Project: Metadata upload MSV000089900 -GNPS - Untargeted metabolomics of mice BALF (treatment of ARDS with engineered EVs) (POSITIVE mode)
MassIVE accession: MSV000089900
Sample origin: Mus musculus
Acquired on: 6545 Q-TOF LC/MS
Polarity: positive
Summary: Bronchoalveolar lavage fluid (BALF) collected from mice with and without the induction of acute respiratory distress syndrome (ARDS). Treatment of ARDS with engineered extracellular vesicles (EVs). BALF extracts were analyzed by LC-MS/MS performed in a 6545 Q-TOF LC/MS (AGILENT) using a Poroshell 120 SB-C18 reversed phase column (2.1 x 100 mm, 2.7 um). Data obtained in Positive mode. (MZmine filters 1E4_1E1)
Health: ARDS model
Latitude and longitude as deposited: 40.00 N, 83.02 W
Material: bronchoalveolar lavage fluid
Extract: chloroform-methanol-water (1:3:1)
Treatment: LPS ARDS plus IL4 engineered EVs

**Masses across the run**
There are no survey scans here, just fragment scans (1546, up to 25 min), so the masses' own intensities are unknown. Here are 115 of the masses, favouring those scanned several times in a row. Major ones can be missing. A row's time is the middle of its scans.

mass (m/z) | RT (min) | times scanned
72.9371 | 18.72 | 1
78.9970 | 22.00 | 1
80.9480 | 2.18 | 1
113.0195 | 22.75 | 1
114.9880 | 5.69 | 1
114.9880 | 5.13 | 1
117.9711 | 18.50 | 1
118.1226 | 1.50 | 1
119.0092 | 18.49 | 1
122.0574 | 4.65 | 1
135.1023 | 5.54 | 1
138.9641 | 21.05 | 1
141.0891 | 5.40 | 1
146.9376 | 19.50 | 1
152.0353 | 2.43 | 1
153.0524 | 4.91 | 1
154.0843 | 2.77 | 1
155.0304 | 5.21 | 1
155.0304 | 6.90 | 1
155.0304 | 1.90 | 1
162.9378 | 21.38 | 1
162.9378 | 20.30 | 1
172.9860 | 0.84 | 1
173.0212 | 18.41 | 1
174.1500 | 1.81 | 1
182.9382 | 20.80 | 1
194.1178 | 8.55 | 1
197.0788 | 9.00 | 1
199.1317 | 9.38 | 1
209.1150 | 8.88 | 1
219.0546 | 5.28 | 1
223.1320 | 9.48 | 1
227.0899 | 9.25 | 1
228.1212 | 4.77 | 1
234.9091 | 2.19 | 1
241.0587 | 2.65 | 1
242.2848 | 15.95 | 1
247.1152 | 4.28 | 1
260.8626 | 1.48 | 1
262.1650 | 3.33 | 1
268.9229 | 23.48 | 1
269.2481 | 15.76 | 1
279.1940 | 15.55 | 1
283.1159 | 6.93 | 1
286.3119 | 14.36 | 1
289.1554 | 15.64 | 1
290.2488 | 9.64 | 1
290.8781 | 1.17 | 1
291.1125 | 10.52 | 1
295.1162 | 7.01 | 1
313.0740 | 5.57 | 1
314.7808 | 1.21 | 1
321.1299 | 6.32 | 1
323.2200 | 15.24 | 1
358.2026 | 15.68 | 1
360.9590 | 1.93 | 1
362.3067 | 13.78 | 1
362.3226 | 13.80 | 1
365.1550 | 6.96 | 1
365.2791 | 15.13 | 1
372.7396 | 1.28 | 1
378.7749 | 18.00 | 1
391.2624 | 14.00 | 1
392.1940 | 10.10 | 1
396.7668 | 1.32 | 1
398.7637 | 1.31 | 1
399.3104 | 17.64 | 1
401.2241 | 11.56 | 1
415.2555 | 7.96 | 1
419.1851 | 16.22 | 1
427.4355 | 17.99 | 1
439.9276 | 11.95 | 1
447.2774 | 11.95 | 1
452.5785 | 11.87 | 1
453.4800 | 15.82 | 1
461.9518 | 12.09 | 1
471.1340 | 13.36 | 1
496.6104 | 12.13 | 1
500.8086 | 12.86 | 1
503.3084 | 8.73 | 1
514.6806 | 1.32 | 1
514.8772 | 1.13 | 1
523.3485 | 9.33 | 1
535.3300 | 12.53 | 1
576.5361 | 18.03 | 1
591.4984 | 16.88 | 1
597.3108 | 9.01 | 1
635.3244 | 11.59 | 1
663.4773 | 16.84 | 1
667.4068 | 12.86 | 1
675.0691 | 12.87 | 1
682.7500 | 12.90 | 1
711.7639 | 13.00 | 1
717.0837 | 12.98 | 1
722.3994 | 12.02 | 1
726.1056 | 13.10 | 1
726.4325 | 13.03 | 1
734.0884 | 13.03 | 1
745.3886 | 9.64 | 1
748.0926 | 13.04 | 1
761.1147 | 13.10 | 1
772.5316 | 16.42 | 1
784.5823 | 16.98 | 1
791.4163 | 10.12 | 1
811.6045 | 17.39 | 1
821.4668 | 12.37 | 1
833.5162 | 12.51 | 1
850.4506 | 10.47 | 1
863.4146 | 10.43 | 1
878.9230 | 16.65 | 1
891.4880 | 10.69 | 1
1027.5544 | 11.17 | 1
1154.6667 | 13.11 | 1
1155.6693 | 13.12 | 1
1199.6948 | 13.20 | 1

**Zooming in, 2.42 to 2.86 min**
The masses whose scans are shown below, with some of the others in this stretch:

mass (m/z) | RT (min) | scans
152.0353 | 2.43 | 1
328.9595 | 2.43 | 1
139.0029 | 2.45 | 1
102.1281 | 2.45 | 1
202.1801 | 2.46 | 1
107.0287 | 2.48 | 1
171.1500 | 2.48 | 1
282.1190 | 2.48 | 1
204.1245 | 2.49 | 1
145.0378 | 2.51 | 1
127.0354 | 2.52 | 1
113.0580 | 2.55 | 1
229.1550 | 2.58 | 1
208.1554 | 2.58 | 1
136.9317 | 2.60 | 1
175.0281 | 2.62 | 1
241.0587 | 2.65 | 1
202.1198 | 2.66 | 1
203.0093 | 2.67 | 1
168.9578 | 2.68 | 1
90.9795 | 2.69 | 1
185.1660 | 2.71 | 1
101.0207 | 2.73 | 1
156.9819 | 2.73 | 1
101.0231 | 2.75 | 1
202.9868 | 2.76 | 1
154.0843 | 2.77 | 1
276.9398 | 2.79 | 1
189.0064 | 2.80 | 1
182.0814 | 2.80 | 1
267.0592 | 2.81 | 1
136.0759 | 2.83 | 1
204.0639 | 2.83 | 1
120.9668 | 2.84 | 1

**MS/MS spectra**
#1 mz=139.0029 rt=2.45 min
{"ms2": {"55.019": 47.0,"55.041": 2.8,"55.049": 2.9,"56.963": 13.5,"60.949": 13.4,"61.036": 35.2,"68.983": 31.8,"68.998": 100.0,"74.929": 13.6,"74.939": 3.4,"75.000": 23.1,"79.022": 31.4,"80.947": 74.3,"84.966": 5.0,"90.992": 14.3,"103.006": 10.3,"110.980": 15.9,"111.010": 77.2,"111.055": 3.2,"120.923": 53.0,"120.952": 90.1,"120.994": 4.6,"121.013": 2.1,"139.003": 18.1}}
Best ion formula, uncertain: C6H3O4+. Much of the strong signal is not assigned to this ion.

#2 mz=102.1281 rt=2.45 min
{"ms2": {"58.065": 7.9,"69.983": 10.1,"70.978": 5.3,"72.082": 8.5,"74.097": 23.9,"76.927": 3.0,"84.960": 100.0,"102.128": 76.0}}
C6H16N+; most likely C6H15N as [M+H]+. No structure assigned. Much of the strong signal is not assigned to this ion.

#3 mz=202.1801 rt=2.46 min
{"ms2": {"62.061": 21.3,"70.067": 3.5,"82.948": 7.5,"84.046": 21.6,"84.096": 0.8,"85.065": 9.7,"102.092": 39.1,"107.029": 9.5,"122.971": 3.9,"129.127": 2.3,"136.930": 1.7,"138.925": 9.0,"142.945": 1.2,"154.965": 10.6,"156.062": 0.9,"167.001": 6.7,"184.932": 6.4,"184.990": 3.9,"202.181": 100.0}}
C11H24NO2+; most likely C11H23NO2 as [M+H]+. No structure assigned.

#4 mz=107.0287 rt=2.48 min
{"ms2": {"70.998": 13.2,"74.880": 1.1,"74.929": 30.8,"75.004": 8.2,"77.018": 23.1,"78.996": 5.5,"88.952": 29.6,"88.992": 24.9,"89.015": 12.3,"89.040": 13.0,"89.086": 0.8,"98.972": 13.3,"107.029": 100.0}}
Mass differences fit C2H4 to 78.996, CH2O to 77.018.

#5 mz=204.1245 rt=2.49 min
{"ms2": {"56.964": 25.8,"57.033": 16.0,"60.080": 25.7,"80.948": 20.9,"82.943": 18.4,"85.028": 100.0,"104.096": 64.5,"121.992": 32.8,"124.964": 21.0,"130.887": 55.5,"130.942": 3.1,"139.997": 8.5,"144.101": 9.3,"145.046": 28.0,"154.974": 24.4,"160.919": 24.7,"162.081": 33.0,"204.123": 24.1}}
Ion formula C9H18NO4+; adduct and structure open. Much of the strong signal is not assigned to this ion.

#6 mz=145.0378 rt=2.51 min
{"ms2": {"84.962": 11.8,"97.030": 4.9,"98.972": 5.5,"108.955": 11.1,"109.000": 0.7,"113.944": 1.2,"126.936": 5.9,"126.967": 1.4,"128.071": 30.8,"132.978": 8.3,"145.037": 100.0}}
Best ion formula, uncertain: C6H6N2NaO+. Another ion of the same compound would help confirm this.

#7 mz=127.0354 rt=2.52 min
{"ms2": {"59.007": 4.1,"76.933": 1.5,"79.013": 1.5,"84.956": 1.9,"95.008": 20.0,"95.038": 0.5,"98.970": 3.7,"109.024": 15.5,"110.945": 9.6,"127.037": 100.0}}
Mass differences fit H2O to 109.024, CH4O to 95.008.

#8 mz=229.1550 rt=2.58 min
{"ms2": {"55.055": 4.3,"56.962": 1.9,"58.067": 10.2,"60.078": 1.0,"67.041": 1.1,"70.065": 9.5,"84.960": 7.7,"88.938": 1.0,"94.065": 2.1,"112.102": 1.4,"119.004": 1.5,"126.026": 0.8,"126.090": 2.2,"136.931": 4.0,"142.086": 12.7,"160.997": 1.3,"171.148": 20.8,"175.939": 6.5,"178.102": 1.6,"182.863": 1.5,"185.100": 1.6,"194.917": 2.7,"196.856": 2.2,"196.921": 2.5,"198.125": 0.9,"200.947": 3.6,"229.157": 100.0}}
Best ion formula, uncertain: C11H21N2O3+.

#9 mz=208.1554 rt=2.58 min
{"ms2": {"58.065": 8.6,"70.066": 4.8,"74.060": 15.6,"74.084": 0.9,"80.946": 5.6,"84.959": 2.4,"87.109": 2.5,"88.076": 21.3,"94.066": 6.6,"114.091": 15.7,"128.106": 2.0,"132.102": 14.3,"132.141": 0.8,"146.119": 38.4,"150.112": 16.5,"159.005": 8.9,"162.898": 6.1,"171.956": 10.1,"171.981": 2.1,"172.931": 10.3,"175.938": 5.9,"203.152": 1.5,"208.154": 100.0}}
Best ion formula, uncertain: C9H22NO4+. The call may need more than this one scan.

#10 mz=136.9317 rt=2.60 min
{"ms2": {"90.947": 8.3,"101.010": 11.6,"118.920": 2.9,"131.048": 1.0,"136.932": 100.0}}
Likely inorganic or metal-containing ion. This scan alone may not settle the call. Confidence 0.69.

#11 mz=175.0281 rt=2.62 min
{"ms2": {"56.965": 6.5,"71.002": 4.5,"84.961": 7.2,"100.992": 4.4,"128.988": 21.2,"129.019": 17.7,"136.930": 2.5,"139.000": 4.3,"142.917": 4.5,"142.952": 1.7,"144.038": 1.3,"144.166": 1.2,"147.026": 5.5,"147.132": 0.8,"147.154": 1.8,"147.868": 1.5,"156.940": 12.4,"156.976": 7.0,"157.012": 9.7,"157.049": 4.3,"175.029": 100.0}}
Likely inorganic or metal-containing ion. This scan alone may not settle the call. Confidence 0.67.

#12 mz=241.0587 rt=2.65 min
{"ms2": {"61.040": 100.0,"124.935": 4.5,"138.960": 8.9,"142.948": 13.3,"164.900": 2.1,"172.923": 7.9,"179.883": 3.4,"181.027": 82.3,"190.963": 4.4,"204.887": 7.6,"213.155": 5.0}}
Tentative formulas, best first: C6H14N2O6P+ 0.09.

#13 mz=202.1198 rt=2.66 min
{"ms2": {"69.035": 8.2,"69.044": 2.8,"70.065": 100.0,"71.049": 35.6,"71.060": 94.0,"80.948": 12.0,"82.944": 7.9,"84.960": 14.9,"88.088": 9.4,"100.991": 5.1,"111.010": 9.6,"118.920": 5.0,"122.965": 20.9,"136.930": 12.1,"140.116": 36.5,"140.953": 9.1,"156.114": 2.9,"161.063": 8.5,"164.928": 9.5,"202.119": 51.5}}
[M+H]+ of C8H15N3O3; best candidate, uncertain: 2-Oxo-5-(3,3-dimethylguanidine-1-yl)pentanoic acid, CN(C)C(N)=NCCCC(=O)C(=O)O. This scan alone may not settle the call. Confidence 0.57.
Peaks:
  69.035 C4H5O+
  70.065 C4H8N+
  71.049 C4H7O+
  71.060 C3H7N2+
  88.088 C3H10N3+
  202.119 C8H16N3O3+ precursor
Ranked candidates for C8H15N3O3 [M+H]+:
  0.57 2-Oxo-5-(3,3-dimethylguanidine-1-yl)pentanoic acid, CN(C)C(N)=NCCCC(=O)C(=O)O
  0.30 5-(3,3'-dimethylguanidino)-2-oxopentanoate, CN=C(NC)NCCCC(=O)C(=O)O
  0.13 none of these

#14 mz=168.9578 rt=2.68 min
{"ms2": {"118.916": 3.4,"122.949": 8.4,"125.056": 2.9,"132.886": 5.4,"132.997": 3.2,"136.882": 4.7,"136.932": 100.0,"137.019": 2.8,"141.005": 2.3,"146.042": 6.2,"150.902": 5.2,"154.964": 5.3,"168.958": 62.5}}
Likely inorganic or metal-containing ion. Confidence 0.80.

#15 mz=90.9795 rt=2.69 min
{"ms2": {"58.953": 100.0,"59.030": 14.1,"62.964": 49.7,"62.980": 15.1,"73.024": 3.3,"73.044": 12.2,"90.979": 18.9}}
Likely inorganic or metal-containing ion. Confidence 0.80.

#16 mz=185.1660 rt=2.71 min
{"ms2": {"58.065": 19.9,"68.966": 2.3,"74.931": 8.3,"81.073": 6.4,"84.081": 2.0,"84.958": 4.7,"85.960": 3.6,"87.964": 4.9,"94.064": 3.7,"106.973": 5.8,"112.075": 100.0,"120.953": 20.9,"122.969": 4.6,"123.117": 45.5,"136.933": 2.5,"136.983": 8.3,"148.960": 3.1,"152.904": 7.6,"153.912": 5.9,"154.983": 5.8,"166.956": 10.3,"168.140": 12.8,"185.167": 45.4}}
Ion formula C10H21N2O+; adduct and structure open. This scan alone may not settle the call. Confidence 0.98.
Peaks:
  58.065 C3H8N+
  112.075 C6H10NO+
  123.117 C9H15+
  185.167 C10H21N2O+ precursor

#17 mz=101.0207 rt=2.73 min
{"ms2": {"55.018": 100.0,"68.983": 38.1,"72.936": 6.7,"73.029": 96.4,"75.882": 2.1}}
Not annotated.

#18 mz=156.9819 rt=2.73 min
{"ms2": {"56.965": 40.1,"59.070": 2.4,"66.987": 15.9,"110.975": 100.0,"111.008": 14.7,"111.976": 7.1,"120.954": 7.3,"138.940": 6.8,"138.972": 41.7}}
Likely inorganic or metal-containing ion. Confidence 0.80.

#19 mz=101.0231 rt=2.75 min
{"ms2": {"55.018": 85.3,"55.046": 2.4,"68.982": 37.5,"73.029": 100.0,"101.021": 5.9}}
Ion formula C4H5O3+; adduct and structure open. Confidence 1.00.
Peaks:
  55.018 C3H3O+
  73.029 C3H5O2+

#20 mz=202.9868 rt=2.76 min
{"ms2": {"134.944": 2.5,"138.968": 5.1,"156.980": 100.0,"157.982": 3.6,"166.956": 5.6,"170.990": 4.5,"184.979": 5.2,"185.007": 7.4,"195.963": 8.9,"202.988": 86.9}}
Likely inorganic or metal-containing ion. Confidence 0.80.

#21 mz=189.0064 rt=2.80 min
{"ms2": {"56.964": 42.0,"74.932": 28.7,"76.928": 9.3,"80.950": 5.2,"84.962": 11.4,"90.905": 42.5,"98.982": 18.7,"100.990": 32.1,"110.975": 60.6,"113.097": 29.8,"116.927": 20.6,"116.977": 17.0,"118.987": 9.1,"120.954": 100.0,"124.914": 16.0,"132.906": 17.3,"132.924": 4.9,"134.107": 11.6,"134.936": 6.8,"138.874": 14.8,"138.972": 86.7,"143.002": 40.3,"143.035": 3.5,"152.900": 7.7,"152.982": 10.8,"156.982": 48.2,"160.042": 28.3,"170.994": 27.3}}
Likely calcium adduct ion: CaC5H9O5+. This scan alone may not settle the call. Confidence 0.79.

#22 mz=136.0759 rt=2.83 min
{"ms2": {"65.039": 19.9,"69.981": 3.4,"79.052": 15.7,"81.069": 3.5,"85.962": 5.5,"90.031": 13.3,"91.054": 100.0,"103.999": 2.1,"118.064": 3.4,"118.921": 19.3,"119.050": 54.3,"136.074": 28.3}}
Ion formula C8H10NO+; adduct and structure open. Confidence 0.98. Likely class: Phenols. This scan alone may not settle the call.
Peaks:
  65.039 C5H5+
  91.054 C7H7+
  119.050 C8H7O+

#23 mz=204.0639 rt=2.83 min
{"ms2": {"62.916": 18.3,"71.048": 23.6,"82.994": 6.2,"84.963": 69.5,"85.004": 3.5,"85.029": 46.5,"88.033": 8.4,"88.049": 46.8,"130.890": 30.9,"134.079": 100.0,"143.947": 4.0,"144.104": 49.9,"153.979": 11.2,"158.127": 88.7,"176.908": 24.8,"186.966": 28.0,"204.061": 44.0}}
Ion formula C9H11NNaO3+; adduct and structure open. Another ion of the same compound would help confirm this. Much of the strong signal is not assigned to this ion.

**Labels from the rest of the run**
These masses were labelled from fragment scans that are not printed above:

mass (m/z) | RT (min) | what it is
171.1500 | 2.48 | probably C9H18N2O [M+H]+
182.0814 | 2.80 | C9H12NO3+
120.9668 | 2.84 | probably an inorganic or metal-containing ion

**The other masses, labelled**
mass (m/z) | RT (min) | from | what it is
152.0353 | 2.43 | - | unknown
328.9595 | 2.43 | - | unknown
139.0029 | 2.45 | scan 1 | tentatively C6H3O4+ (the spectrum may be mixed)
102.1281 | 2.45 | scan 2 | probably C6H15N [M+H]+ (the spectrum may be mixed)
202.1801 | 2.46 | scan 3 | probably C11H23NO2 [M+H]+
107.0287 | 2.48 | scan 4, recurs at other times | unknown (perhaps background, or a peak's tail)
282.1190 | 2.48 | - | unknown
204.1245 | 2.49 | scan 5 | probably C9H18NO4+ (the spectrum may be mixed)
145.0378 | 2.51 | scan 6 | tentatively C6H6N2NaO+
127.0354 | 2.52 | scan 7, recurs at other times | unknown (perhaps background, or a peak's tail)
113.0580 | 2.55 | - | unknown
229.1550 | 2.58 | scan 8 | tentatively C11H21N2O3+
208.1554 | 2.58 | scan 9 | tentatively C9H22NO4+
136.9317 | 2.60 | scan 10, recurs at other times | probably an inorganic or metal-containing ion (perhaps background, or a peak's tail)
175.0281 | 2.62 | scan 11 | probably an inorganic or metal-containing ion
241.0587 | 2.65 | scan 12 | unknown
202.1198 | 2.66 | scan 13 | tentatively 2-Oxo-5-(3,3-dimethylguanidine-1-yl)pentanoic acid, C8H15N3O3 [M+H]+
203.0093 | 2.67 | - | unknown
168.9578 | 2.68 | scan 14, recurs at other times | probably an inorganic or metal-containing ion (perhaps background, or a peak's tail)
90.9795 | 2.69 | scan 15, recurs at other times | probably an inorganic or metal-containing ion (perhaps background, or a peak's tail)
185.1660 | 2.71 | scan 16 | probably C10H21N2O+
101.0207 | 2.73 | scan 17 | unknown
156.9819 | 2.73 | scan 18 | probably an inorganic or metal-containing ion
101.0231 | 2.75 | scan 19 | C4H5O3+
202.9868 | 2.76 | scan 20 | probably an inorganic or metal-containing ion
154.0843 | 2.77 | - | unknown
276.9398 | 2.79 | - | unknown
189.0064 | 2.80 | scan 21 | probably a calcium adduct ion
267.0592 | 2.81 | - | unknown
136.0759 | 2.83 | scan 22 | probably C8H10NO+
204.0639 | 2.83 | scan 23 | probably C9H11NNaO3+ (the spectrum may be mixed)